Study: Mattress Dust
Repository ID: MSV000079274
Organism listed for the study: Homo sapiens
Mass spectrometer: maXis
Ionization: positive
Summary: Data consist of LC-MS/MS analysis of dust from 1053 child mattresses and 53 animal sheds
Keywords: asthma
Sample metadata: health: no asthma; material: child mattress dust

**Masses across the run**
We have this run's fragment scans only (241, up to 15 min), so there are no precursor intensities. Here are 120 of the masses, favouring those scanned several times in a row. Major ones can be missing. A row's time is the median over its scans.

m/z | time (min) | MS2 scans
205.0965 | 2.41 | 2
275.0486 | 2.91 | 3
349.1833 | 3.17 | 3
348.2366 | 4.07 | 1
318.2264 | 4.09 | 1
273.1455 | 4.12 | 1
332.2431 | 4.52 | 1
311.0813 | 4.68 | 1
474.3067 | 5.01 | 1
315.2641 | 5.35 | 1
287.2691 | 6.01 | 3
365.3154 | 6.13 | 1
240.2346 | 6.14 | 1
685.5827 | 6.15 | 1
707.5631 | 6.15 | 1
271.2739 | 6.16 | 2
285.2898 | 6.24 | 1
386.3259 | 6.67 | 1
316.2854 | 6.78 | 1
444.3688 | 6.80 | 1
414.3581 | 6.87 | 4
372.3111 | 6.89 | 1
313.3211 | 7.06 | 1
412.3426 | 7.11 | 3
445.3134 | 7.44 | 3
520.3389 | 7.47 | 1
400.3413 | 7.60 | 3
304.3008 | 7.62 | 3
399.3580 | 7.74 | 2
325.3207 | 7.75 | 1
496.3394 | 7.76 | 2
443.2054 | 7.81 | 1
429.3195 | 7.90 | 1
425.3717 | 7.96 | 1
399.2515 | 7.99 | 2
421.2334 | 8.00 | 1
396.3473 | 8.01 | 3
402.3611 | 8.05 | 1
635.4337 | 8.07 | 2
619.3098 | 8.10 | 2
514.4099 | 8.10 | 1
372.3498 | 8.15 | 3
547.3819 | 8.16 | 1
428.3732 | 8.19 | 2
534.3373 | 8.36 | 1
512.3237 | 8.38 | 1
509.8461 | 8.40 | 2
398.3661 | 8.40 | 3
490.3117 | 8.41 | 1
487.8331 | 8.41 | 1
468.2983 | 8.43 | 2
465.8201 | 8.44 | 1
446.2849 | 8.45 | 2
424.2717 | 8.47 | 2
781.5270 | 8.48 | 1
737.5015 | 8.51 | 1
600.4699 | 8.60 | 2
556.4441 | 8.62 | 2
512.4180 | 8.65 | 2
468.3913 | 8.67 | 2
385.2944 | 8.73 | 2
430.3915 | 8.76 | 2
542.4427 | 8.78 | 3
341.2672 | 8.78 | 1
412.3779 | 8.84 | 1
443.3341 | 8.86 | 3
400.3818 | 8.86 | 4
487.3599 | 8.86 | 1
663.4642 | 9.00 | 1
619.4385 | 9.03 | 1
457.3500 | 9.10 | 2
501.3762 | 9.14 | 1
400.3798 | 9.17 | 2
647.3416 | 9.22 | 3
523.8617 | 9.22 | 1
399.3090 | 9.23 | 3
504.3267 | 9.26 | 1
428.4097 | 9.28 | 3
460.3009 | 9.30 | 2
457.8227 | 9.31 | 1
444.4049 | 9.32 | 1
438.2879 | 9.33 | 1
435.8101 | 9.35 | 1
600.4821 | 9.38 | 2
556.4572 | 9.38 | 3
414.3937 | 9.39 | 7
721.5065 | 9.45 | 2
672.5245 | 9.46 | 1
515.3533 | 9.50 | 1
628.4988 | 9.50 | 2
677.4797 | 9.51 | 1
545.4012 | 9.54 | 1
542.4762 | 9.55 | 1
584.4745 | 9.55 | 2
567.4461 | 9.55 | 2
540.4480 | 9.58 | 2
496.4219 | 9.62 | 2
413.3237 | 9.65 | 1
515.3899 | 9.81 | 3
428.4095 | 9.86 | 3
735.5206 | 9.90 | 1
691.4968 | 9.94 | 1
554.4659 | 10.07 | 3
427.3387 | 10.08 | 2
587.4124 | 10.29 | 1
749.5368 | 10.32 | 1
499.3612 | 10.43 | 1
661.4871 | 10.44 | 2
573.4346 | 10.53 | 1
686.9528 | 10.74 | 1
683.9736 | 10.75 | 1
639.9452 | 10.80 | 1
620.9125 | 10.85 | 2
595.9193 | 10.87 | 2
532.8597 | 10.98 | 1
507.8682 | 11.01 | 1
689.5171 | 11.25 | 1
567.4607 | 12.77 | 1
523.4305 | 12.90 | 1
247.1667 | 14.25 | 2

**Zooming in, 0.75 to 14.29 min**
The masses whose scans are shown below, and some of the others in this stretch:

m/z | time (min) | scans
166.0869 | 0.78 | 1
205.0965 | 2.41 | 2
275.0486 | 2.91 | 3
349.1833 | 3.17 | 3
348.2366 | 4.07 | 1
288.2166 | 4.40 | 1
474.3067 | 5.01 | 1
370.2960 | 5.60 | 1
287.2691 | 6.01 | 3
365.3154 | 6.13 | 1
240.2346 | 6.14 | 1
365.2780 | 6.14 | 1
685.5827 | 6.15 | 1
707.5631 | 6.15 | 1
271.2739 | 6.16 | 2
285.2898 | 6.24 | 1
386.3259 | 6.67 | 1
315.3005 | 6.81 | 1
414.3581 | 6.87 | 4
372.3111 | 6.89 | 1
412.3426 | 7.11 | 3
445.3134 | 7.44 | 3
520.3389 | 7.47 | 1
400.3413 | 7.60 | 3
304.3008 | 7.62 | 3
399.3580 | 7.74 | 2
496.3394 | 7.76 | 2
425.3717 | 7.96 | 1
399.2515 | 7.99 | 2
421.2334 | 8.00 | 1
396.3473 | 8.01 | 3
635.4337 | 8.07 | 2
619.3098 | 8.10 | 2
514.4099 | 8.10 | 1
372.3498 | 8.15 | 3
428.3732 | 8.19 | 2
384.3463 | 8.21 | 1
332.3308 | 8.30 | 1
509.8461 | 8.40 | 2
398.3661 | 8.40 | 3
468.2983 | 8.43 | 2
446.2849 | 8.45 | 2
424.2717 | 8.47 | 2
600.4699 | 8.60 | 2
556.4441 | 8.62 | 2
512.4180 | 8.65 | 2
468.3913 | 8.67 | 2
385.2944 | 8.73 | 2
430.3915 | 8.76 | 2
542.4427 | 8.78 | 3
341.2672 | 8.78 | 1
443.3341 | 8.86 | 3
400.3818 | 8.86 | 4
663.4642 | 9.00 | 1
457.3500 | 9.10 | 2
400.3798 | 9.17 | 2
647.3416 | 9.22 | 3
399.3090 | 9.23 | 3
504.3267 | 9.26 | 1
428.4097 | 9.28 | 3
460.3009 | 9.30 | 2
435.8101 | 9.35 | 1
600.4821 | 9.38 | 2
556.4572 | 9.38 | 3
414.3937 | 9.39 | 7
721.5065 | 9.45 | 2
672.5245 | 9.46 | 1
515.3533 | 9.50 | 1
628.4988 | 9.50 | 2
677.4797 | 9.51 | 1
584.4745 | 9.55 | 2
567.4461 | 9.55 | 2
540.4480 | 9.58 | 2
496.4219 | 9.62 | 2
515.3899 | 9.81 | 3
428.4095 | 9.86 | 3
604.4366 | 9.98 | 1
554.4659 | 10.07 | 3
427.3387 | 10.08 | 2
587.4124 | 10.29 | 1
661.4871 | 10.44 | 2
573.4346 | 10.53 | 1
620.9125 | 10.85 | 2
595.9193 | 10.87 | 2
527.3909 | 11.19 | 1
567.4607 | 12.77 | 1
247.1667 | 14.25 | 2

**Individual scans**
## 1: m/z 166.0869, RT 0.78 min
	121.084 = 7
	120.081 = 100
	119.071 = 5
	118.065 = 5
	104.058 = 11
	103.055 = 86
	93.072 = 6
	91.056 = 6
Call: [M+H]+ of C9H11NO2: Phenylalanine, NC(Cc1ccccc1)C(=O)O.
Possible structures for C9H11NO2 [M+H]+ (probability): Phenylalanine, NC(Cc1ccccc1)C(=O)O, p=0.93 | something else, p=0.07
Annotated peaks: 120.081 = C8H10N+ phenylalanine immonium | 118.065 = C8H8N+ loss of CH4O2 | 103.055 = C8H7+ loss of CH5NO2 | 91.056 = C7H7+ benzyl/tropylium

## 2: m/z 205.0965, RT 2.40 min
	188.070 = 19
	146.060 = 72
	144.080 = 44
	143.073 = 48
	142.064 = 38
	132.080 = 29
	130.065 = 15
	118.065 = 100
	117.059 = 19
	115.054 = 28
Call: Tryptophan, C11H12N2O2, [M+H]+, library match (level 2). SMILES NC(Cc1c[nH]c2ccccc12)C(=O)O.
Annotated peaks: 188.070 = C11H10NO2+ loss of NH3 | 146.060 = C9H8NO+ loss of C2H5NO | 144.080 = C10H10N+ loss of CH3NO2 | 142.064 = C10H8N+ loss of CH5NO2 | 132.080 = C9H10N+ from *Cc1c[nH]c2ccccc12 | 130.065 = C9H8N+ indolylmethyl (quinolinium) | 118.065 = C8H8N+ from *c1c[nH]c2ccccc12 | 115.054 = C9H7+ loss of C2H6N2O2

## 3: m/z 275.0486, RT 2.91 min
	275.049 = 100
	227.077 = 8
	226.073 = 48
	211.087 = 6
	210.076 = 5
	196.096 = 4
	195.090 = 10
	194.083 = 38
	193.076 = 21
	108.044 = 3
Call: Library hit: Ensulizole; C13H10N2O3S; [M+H]+; O=S(=O)(O)c1ccc2[nH]c(-c3ccccc3)nc2c1.
Annotated peaks: 275.049 = C13H11N2O3S+ precursor | 211.087 = C13H11N2O+ loss of O2S | 195.090 = C13H11N2+ from *c1ccc2[nH]c(-c3ccccc3)nc2c1 | 193.076 = C13H9N2+ from *c1ccc2[nH]c(-c3ccccc3)nc2c1 | 108.044 = C6H6NO+

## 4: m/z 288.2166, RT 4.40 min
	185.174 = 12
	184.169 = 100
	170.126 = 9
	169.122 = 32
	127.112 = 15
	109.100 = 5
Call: Ion formula probably C15H30NO4+.
Annotated peaks: 184.169 = C11H22NO+ | 169.122 = C10H17O2+ | 127.112 = C8H15O+ | 109.100 = C8H13+

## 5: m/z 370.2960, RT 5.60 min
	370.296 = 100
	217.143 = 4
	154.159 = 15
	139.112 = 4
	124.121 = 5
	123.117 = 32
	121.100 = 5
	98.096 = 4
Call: Composition C21H40NO4+; not identified further.
Annotated peaks: 370.296 = C21H40NO4+ precursor | 217.143 = C11H21O4+ | 154.159 = C10H20N+ | 139.112 = C9H15O+ | 123.117 = C9H15+ | 121.100 = C9H13+ | 98.096 = C6H12N+

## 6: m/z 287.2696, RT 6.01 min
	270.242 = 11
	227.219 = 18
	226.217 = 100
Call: C16H35N2O2+; most likely C16H34N2O2 as [M+H]+. No structure assigned.
Possible structures for C16H34N2O2 [M+H]+ (probability): N-[2-(2-hydroxyethylamino)ethyl]dodecanamide, CCCCCCCCCCCC(=O)NCCNCCO, p=0.47 | N-(2-aminoethyl)-N-(2-hydroxyethyl)dodecanamide, CCCCCCCCCCCC(=O)N(CCN)CCO, p=0.05 | something else, p=0.48
Annotated peaks: 270.242 = C16H32NO2+ loss of NH3 | 226.217 = C14H28NO+ loss of C2H7NO

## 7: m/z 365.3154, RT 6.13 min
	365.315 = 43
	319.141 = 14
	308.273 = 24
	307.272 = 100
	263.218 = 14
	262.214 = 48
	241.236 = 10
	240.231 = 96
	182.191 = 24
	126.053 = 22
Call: C22H41N2O2+; most likely C22H40N2O2 as [M+H]+. No structure assigned. A better scan would help confirm this.
Possible structures for C22H40N2O2 [M+H]+ (probability): CC1(C)CC2(CC(C)(C)N1)OC1(CCCCCCCCCCC1)NC2=O, p=0.14 | CCCCCCN1C(=O)C2(CC(C)(C)NC(C)(C)C2)OC12CCCCC2, p=0.09 | CC1(C)CC2(CC(C)(C)N1)OC(C1CCCCCCCCCC1)NC2=O, p=0.05 | CCCCCCCCC1CC2(C1)NC(=O)C1(CC(C)(C)NC(C)(C)C1)O2, p=0.04 | CC1(C)NCCC2(OC3(CCCCCCCCCCC3)NC2=O)C1(C)C, p=0.03 | something else, p=0.65
Annotated peaks: 365.315 = C22H41N2O2+ precursor | 307.272 = C19H35N2O+ loss of C3H6O | 262.214 = C17H28NO+ | 240.231 = C15H30NO+ | 182.191 = C12H24N+

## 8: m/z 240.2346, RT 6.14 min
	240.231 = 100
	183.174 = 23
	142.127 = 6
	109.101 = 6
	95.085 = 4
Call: Composition C15H30NO+; not identified further.
Annotated peaks: 240.231 = C15H30NO+ precursor | 183.174 = C12H23O+ loss of C3H7N | 109.101 = C8H13+ | 95.085 = C7H11+

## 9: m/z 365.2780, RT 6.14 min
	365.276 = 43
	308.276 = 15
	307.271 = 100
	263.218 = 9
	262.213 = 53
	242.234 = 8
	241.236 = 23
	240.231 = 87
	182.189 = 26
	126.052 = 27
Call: [M+Na]+ of C19H38N2O3: Lauramidopropyl betaine, CCCCCCCCCCCC(=O)NCCC[N+](C)(C)CC(=O)[O-], or an isomer much like it. Class: Carboxylic acids and derivatives.
Annotated peaks: 365.276 = C19H38N2NaO3+ precursor | 262.213 = C15H29NNaO+ | 240.231 = C15H30NO+ | 182.189 = C12H24N+ | 126.052 = C4H9NNaO2+

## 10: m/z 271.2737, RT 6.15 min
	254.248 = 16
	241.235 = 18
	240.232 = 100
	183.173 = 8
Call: C16H35N2O+; most likely C16H34N2O as [M+H]+. No structure assigned.
Annotated peaks: 254.248 = C16H32NO+ loss of NH3 | 240.232 = C15H30NO+ loss of CH5N | 183.173 = C12H23O+ loss of C4H12N2

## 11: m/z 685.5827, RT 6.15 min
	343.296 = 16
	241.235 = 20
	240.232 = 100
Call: Composition C38H77N4O6+; not identified further.
Annotated peaks: 240.232 = C15H30NO+

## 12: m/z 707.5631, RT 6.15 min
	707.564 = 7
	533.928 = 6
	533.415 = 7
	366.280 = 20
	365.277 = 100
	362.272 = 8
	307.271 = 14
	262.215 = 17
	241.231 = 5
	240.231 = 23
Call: Comes out with scan 9, and the two masses fit one molecule, C19H38N2O3, as [M+Na]+ there and [2M+Na]+ here. The ion is then C38H76N4NaO6+.
Annotated peaks: 707.564 = C38H76N4NaO6+ precursor | 533.415 = C31H58NaO5+ | 240.231 = C15H30NO+

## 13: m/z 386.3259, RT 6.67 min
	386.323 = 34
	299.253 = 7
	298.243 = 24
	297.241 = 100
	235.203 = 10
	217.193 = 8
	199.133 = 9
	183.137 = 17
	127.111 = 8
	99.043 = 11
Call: Tentative formulas, best first: C22H44NO4+ 0.72. Under C22H44NO4+: fragment formulas: 297.241 C18H33O3+, 199.133 C11H19O3+, 183.137 C11H19O2+, 127.111 C8H15O+, 99.043 C5H7O2+.

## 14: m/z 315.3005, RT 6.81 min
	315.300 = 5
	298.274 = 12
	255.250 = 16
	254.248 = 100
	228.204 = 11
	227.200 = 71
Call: C18H39N2O2+; most likely C18H38N2O2 as [M+H]+. No structure assigned.
Annotated peaks: 315.300 = C18H39N2O2+ precursor | 298.274 = C18H36NO2+ loss of NH3 | 254.248 = C16H32NO+ loss of C2H7NO | 227.200 = C14H27O2+ loss of C4H12N2

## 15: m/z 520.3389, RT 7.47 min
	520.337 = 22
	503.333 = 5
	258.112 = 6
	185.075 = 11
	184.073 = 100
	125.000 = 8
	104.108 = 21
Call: [M+H]+ of LPC 18:2, C26H50NO7P (rule-based lipid annotation).
Annotated peaks: 520.337 = C26H51NO7P+ precursor | 184.073 = C5H15NO4P+ | 125.000 = C2H6O4P+ | 104.108 = C5H14NO+

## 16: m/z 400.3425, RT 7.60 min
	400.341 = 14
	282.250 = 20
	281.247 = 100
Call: C23H46NO4+; most likely C23H46NO4 as [M]+. No structure assigned.
Possible structures for C23H46NO4 [M]+ (probability): CCCCCCC=CCCCCCCCC(=O)OCC[N+](C)(CCO)CCO, p=0.25 | 2-[(3S)-3-acetyloxyhexadecanoyl]oxyethyl-trimethylazanium, CCCCCCCCCCCCCC(CC(=O)OCC[N+](C)(C)C)OC(C)=O, p=0.09 | something else, p=0.66
Annotated peaks: 400.341 = C23H46NO4+ precursor | 281.247 = C18H33O2+

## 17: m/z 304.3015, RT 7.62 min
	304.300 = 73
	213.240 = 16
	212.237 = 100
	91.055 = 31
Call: [M]+ of C21H38N: Benzododecinium, CCCCCCCCCCCC[N+](C)(C)Cc1ccccc1, or an isomer much like it. Class: Benzene and substituted derivatives.
Annotated peaks: 304.300 = C21H38N+ precursor | 212.237 = C14H30N+ loss of C7H8 | 91.055 = C7H7+

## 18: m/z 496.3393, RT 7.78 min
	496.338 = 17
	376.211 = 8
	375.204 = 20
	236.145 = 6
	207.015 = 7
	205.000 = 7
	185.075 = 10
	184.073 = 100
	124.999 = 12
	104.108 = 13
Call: [M+H]+ of LPC 16:0, C24H50NO7P (rule-based lipid annotation).
Annotated peaks: 496.338 = C24H51NO7P+ precursor | 236.145 = C17H18N+ | 184.073 = C5H15NO4P+ | 124.999 = C2H6O4P+ | 104.108 = C5H14NO+

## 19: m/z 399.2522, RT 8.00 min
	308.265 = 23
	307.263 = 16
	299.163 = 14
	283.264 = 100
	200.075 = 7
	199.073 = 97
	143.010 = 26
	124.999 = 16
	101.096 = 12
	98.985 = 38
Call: Composition C18H40O7P+; not identified further. Class: Organic phosphoric acids and derivatives. A better scan would help confirm this.
Annotated peaks: 299.163 = C12H28O6P+ | 199.073 = C6H16O5P+ | 143.010 = C2H8O5P+ | 124.999 = C2H6O4P+ | 101.096 = C6H13O+ | 98.985 = H4O4P+

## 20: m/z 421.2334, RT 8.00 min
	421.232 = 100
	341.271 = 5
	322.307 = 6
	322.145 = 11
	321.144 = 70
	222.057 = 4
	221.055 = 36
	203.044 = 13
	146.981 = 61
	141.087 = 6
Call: C18H39NaO7P+; most likely C18H39O7P as [M+Na]+. No structure assigned.
Possible structures for C18H39O7P [M+Na]+ (probability): Tri(butoxyethyl)phosphate, CCCCOCCOP(=O)(OCCOCCCC)OCCOCCCC, p=0.17 | something else, p=0.83
Annotated peaks: 421.232 = C18H39NaO7P+ precursor | 321.144 = C12H27NaO6P+ | 203.044 = C6H13NaO4P+ | 146.981 = C2H5NaO4P+ | 141.087 = C6H14NaO2+

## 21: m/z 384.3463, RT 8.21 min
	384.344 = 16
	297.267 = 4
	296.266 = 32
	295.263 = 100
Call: Composition C23H46NO3+; not identified further.
Annotated peaks: 384.344 = C23H46NO3+ precursor | 295.263 = C19H35O2+ loss of C4H11NO

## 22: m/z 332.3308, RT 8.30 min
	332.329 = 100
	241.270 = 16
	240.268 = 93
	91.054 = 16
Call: [M]+ of C23H42N: Benzyl-dimethyl-tetradecylammonium, CCCCCCCCCCCCCC[N+](C)(C)Cc1ccccc1, or an isomer much like it.
Annotated peaks: 332.329 = C23H42N+ precursor | 240.268 = C16H34N+ loss of C7H8 | 91.054 = C7H7+

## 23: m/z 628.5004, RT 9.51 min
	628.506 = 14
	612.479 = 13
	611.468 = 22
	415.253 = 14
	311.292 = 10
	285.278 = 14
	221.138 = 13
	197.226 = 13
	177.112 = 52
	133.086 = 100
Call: C32H70NO10+; most likely C32H66O10 as [M+NH4]+. No structure assigned. Class: Organooxygen compounds.
Possible structures for C32H66O10 [M+NH4]+ (probability): CCCCCCCCCCCCCCOCCOCCOCCOCCOCCOCCOCCOCCOCCO, p=0.49 | something else, p=0.51
Annotated peaks: 628.506 = C32H70NO10+ precursor | 611.468 = C32H67O10+ loss of NH3 | 415.253 = C18H39O10+ | 311.292 = C20H39O2+ | 285.278 = C18H37O2+ | 221.138 = C10H21O5+ | 197.226 = C14H29+ | 177.112 = C8H17O4+ | 133.086 = C6H13O3+

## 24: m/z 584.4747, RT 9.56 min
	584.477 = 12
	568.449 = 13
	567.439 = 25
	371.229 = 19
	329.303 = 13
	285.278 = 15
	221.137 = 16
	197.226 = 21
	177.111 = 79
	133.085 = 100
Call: Tentatively CCCCCCCCCCCCCCOCCOCCOCCOCCOCCOCCOCCOCCO or a related isomer (C30H62O9, [M+NH4]+).
Annotated peaks: 584.477 = C30H66NO9+ precursor | 371.229 = C16H35O9+ | 285.278 = C18H37O2+ | 221.137 = C10H21O5+ | 197.226 = C14H29+ | 177.111 = C8H17O4+ | 133.085 = C6H13O3+

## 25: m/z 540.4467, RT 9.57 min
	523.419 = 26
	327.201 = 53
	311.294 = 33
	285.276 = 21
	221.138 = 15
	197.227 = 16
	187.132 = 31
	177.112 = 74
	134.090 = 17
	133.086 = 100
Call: C28H62NO8+; most likely C28H58O8 as [M+NH4]+. No structure assigned. A better scan would help confirm this.
Possible structures for C28H58O8 [M+NH4]+ (probability): CCCCCCCCCCCCCCOCCOCCOCCOCCOCCOCCOCCO, p=0.36 | something else, p=0.64
Annotated peaks: 523.419 = C28H59O8+ loss of NH3 | 327.201 = C14H31O8+ | 285.276 = C18H37O2+ | 197.227 = C14H29+ | 187.132 = C10H19O3+

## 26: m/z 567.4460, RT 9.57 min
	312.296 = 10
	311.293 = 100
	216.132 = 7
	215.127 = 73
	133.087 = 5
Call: Comes out with scan 24, and the two masses fit one molecule, C30H62O9, as [M+NH4]+ there and [M+H]+ here. That would make the ion C30H63O9+.
Possible structures for C30H62O9 [M+H]+ (probability): CCCCCCCCCCCCCCOCCOCCOCCOCCOCCOCCOCCOCCO, p=0.35 | something else, p=0.65
Annotated peaks: 311.293 = C20H39O2+ | 215.127 = C11H19O4+ | 133.087 = C6H13O3+

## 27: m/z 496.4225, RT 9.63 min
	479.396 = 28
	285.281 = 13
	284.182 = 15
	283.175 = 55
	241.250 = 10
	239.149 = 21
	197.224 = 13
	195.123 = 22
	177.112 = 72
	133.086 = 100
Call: C26H58NO7+; most likely C26H54O7 as [M+NH4]+. No structure assigned. A better scan would help confirm this.
Possible structures for C26H54O7 [M+NH4]+ (probability): 3,6,9,12,15,18-Hexaoxadotriacontan-1-ol, CCCCCCCCCCCCCCOCCOCCOCCOCCOCCOCCO, p=0.42 | something else, p=0.58
Annotated peaks: 479.396 = C26H55O7+ loss of NH3 | 283.175 = C12H27O7+ | 241.250 = C16H33O+ | 239.149 = C10H23O6+ | 195.123 = C8H19O5+

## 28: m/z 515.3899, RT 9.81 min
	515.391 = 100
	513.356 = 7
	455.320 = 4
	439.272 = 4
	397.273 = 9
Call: Ion formula probably C27H56NaO7+. This ion alone may not settle the call.

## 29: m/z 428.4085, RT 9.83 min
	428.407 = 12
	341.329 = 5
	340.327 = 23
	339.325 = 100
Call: C26H54NO3+; most likely C26H54NO3 as [M]+. No structure assigned.
Possible structures for C26H54NO3 [M]+ (probability): CCCCCCCCCCCCCCCCCCCC(=O)OCC[N+](C)(C)CCO (in silico), p=0.17 | something else, p=0.83
Annotated peaks: 428.407 = C26H54NO3+ precursor | 339.325 = C22H43O2+ loss of C4H11NO

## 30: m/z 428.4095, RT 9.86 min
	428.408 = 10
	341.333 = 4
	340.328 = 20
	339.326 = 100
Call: C26H54NO3+; most likely C26H54NO3 as [M]+. No structure assigned.
Possible structures for C26H54NO3 [M]+ (probability): CCCCCCCCCCCCCCCCCCCC(=O)OCC[N+](C)(C)CCO (in silico), p=0.17 | something else, p=0.83
Annotated peaks: 428.408 = C26H54NO3+ precursor | 339.326 = C22H43O2+ loss of C4H11NO

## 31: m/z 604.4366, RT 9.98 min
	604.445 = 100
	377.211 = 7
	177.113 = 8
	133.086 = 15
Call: Composition C30H63NNaO9+; not identified further. This ion alone may not settle the call.
Annotated peaks: 604.445 = C30H63NNaO9+ precursor | 377.211 = C16H34NaO8+ | 177.113 = C8H17O4+ | 133.086 = C6H13O3+

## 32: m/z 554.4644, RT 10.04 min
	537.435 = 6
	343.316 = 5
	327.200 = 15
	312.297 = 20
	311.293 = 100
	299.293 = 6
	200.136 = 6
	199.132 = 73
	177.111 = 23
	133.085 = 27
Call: C29H64NO8+; most likely C29H60O8 as [M+NH4]+. No structure assigned. Class: Organooxygen compounds. A better scan would help confirm this.
Possible structures for C29H60O8 [M+NH4]+ (probability): CCCCCCCCCCCCCCCOCCOCCOCCOCCOCCOCCOCCO, p=0.49 | something else, p=0.51
Annotated peaks: 537.435 = C29H61O8+ loss of NH3 | 327.200 = C14H31O8+ | 299.293 = C19H39O2+ | 199.132 = C11H19O3+

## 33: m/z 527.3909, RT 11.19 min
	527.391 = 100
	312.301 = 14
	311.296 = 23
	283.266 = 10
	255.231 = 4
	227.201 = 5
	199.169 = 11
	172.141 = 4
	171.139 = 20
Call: Tentative formulas, best first: C30H55O7+ 0.30; C28H56NaO7+ 0.26.

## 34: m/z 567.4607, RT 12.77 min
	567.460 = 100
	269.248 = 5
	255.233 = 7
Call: Likely 2-[2-[2-(2-dodecoxyethoxy)ethoxy]ethoxy]ethyl dodecanoate, CCCCCCCCCCCCOCCOCCOCCOCCOC(=O)CCCCCCCCCCC or a close isomer (C32H64O6, [M+Na]+). This ion alone may not settle the call.
Annotated peaks: 567.460 = C32H64NaO6+ precursor | 269.248 = C17H33O2+ | 255.233 = C16H31O2+

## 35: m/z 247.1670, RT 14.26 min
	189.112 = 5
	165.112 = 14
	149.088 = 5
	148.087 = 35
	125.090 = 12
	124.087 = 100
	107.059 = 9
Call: Ion formula probably C12H19N6+.
Annotated peaks: 189.112 = C10H13N4+ loss of C2H6N2 | 165.112 = C8H13N4+ loss of C4H6N2 | 148.087 = C8H10N3+ loss of C4H9N3 | 124.087 = C6H10N3+ | 107.059 = C6H7N2+

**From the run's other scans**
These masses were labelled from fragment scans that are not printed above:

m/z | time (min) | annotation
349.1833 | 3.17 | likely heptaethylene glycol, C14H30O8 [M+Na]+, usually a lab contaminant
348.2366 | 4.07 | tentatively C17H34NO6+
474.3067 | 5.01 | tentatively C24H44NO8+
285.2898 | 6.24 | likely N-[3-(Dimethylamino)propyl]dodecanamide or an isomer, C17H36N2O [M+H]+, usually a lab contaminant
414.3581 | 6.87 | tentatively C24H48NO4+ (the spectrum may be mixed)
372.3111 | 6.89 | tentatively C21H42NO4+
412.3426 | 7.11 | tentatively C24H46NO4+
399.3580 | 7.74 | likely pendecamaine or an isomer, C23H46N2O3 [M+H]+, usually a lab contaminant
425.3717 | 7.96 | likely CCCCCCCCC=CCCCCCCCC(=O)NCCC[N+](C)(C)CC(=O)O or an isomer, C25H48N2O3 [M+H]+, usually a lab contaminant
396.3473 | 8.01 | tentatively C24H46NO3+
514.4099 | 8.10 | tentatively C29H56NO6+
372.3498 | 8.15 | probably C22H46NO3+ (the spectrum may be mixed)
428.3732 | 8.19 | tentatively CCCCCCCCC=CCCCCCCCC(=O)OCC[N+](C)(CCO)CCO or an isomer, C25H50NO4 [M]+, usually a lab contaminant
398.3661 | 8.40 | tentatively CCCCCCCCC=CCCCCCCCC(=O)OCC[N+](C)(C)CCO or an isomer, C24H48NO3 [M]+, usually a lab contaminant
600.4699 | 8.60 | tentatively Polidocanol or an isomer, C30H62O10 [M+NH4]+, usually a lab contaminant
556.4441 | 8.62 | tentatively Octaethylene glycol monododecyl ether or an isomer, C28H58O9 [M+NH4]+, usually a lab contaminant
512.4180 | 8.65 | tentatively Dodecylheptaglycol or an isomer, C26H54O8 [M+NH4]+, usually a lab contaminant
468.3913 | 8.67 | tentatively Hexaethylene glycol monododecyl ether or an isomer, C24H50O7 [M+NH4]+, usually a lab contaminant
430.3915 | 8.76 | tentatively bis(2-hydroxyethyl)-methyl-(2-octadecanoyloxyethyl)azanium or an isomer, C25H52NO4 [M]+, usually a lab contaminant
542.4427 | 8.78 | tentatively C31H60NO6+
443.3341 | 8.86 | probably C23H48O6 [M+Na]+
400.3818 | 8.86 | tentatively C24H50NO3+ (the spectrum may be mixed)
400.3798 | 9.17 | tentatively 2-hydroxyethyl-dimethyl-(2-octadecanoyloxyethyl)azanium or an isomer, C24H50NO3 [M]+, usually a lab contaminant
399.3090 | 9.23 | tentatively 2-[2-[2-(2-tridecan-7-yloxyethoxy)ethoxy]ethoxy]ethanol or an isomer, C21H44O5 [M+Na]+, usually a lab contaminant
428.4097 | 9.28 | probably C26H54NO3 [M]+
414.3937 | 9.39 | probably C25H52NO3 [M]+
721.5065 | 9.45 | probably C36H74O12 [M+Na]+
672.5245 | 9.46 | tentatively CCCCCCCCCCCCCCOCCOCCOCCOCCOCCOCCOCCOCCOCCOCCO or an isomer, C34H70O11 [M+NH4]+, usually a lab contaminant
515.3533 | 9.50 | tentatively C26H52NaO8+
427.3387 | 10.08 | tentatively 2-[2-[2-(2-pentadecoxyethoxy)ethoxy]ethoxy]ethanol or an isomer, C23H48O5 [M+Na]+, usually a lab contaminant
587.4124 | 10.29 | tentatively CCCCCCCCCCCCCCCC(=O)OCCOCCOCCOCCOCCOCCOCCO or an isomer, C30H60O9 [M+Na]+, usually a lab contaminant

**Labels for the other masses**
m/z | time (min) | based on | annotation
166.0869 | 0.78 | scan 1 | Phenylalanine, C9H11NO2 [M+H]+
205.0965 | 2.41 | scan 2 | putatively Tryptophan, C11H12N2O2 [M+H]+
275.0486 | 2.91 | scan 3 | putatively Ensulizole, C13H10N2O3S [M+H]+, usually a lab contaminant
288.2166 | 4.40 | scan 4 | tentatively C15H30NO4+
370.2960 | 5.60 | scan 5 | C21H40NO4+
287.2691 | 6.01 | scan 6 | probably C16H34N2O2 [M+H]+
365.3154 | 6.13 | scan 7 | probably C22H40N2O2 [M+H]+
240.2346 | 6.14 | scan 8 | C15H30NO+
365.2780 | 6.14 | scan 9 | Lauramidopropyl betaine or an isomer, C19H38N2O3 [M+Na]+, usually a lab contaminant
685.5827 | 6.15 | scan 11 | C38H77N4O6+
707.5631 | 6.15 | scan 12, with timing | probably [2M+Na]+ of the molecule that gives 365.2780 (Lauramidopropyl betaine or an isomer), usually a lab contaminant
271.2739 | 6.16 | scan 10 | probably C16H34N2O [M+H]+
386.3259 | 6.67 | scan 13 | unlabelled
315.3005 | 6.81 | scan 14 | probably C18H38N2O2 [M+H]+
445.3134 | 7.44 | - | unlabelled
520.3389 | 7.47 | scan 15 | LPC 18:2, C26H50NO7P [M+H]+
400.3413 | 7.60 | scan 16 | probably C23H46NO4 [M]+
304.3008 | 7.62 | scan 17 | Benzododecinium or an isomer, C21H38N [M]+, usually a lab contaminant
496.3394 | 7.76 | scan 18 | LPC 16:0, C24H50NO7P [M+H]+
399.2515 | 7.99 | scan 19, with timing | probably [M+H]+ of the molecule that gives 421.2334 (C18H39O7P)
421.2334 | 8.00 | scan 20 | probably C18H39O7P [M+Na]+
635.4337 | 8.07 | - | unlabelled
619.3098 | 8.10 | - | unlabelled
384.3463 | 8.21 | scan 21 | C23H46NO3+
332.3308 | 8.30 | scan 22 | Benzyl-dimethyl-tetradecylammonium or an isomer, C23H42N [M]+, usually a lab contaminant
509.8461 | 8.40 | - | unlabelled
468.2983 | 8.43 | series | probably a PEG-type polymer or detergent, one of a series 44.026 Da apart in neutral mass
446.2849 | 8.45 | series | probably a PEG-type polymer or detergent, one of a series 44.026 Da apart in neutral mass
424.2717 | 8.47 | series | probably a PEG-type polymer or detergent, one of a series 44.026 Da apart in neutral mass
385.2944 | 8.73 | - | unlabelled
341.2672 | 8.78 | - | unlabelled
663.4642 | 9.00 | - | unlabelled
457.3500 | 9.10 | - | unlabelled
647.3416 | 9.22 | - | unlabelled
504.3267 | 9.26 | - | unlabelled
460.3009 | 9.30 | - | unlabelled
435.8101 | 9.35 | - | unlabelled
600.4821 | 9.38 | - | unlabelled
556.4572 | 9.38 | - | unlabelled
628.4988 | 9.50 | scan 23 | probably C32H66O10 [M+NH4]+, in a PEG-type series, so probably a contaminant
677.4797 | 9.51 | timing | probably [M+Na]+ of the molecule that gives 672.5245 (C34H70O11), usually a lab contaminant
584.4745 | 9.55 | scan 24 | tentatively CCCCCCCCCCCCCCOCCOCCOCCOCCOCCOCCOCCOCCO or an isomer, C30H62O9 [M+NH4]+, usually a lab contaminant
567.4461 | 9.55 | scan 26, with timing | probably [M+H]+ of the molecule that gives 584.4745 (tentatively CCCCCCCCCCCCCCOCCOCCOCCOCCOCCOCCOCCOCCO or an isomer), usually a lab contaminant
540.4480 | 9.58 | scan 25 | probably C28H58O8 [M+NH4]+, in a PEG-type series, so probably a contaminant
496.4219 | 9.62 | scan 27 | probably C26H54O7 [M+NH4]+, in a PEG-type series, so probably a contaminant
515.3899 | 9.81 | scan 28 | tentatively C27H56NaO7+
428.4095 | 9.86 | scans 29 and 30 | probably C26H54NO3 [M]+
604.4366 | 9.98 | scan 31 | probably C30H63NNaO9+
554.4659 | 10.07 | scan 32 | probably C29H60O8 [M+NH4]+
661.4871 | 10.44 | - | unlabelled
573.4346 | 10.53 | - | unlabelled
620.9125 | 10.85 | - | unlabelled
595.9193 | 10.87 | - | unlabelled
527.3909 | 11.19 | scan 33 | unlabelled
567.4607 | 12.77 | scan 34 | likely 2-[2-[2-(2-dodecoxyethoxy)ethoxy]ethoxy]ethyl dodecanoate or an isomer, C32H64O6 [M+Na]+, usually a lab contaminant
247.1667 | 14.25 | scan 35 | tentatively C12H19N6+

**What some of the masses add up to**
- At 6.14 min, 2 masses probably come from one molecule, Lauramidopropyl betaine or an isomer (C19H38N2O3), usually a lab contaminant: 365.2780 [M+Na]+ and 707.5631 [2M+Na]+.
- At 8.00 min, 2 masses probably come from one molecule, C18H39O7P: 421.2334 [M+Na]+ and 399.2515 [M+H]+.
- At 9.46 min, 2 masses probably come from one molecule, tentatively CCCCCCCCCCCCCCOCCOCCOCCOCCOCCOCCOCCOCCOCCOCCO or an isomer (C34H70O11), usually a lab contaminant: 672.5245 [M+NH4]+ and 677.4797 [M+Na]+.
- At 9.55 min, 2 masses probably come from one molecule, tentatively CCCCCCCCCCCCCCOCCOCCOCCOCCOCCOCCOCCOCCO or an isomer (C30H62O9), usually a lab contaminant: 584.4745 [M+NH4]+ and 567.4461 [M+H]+.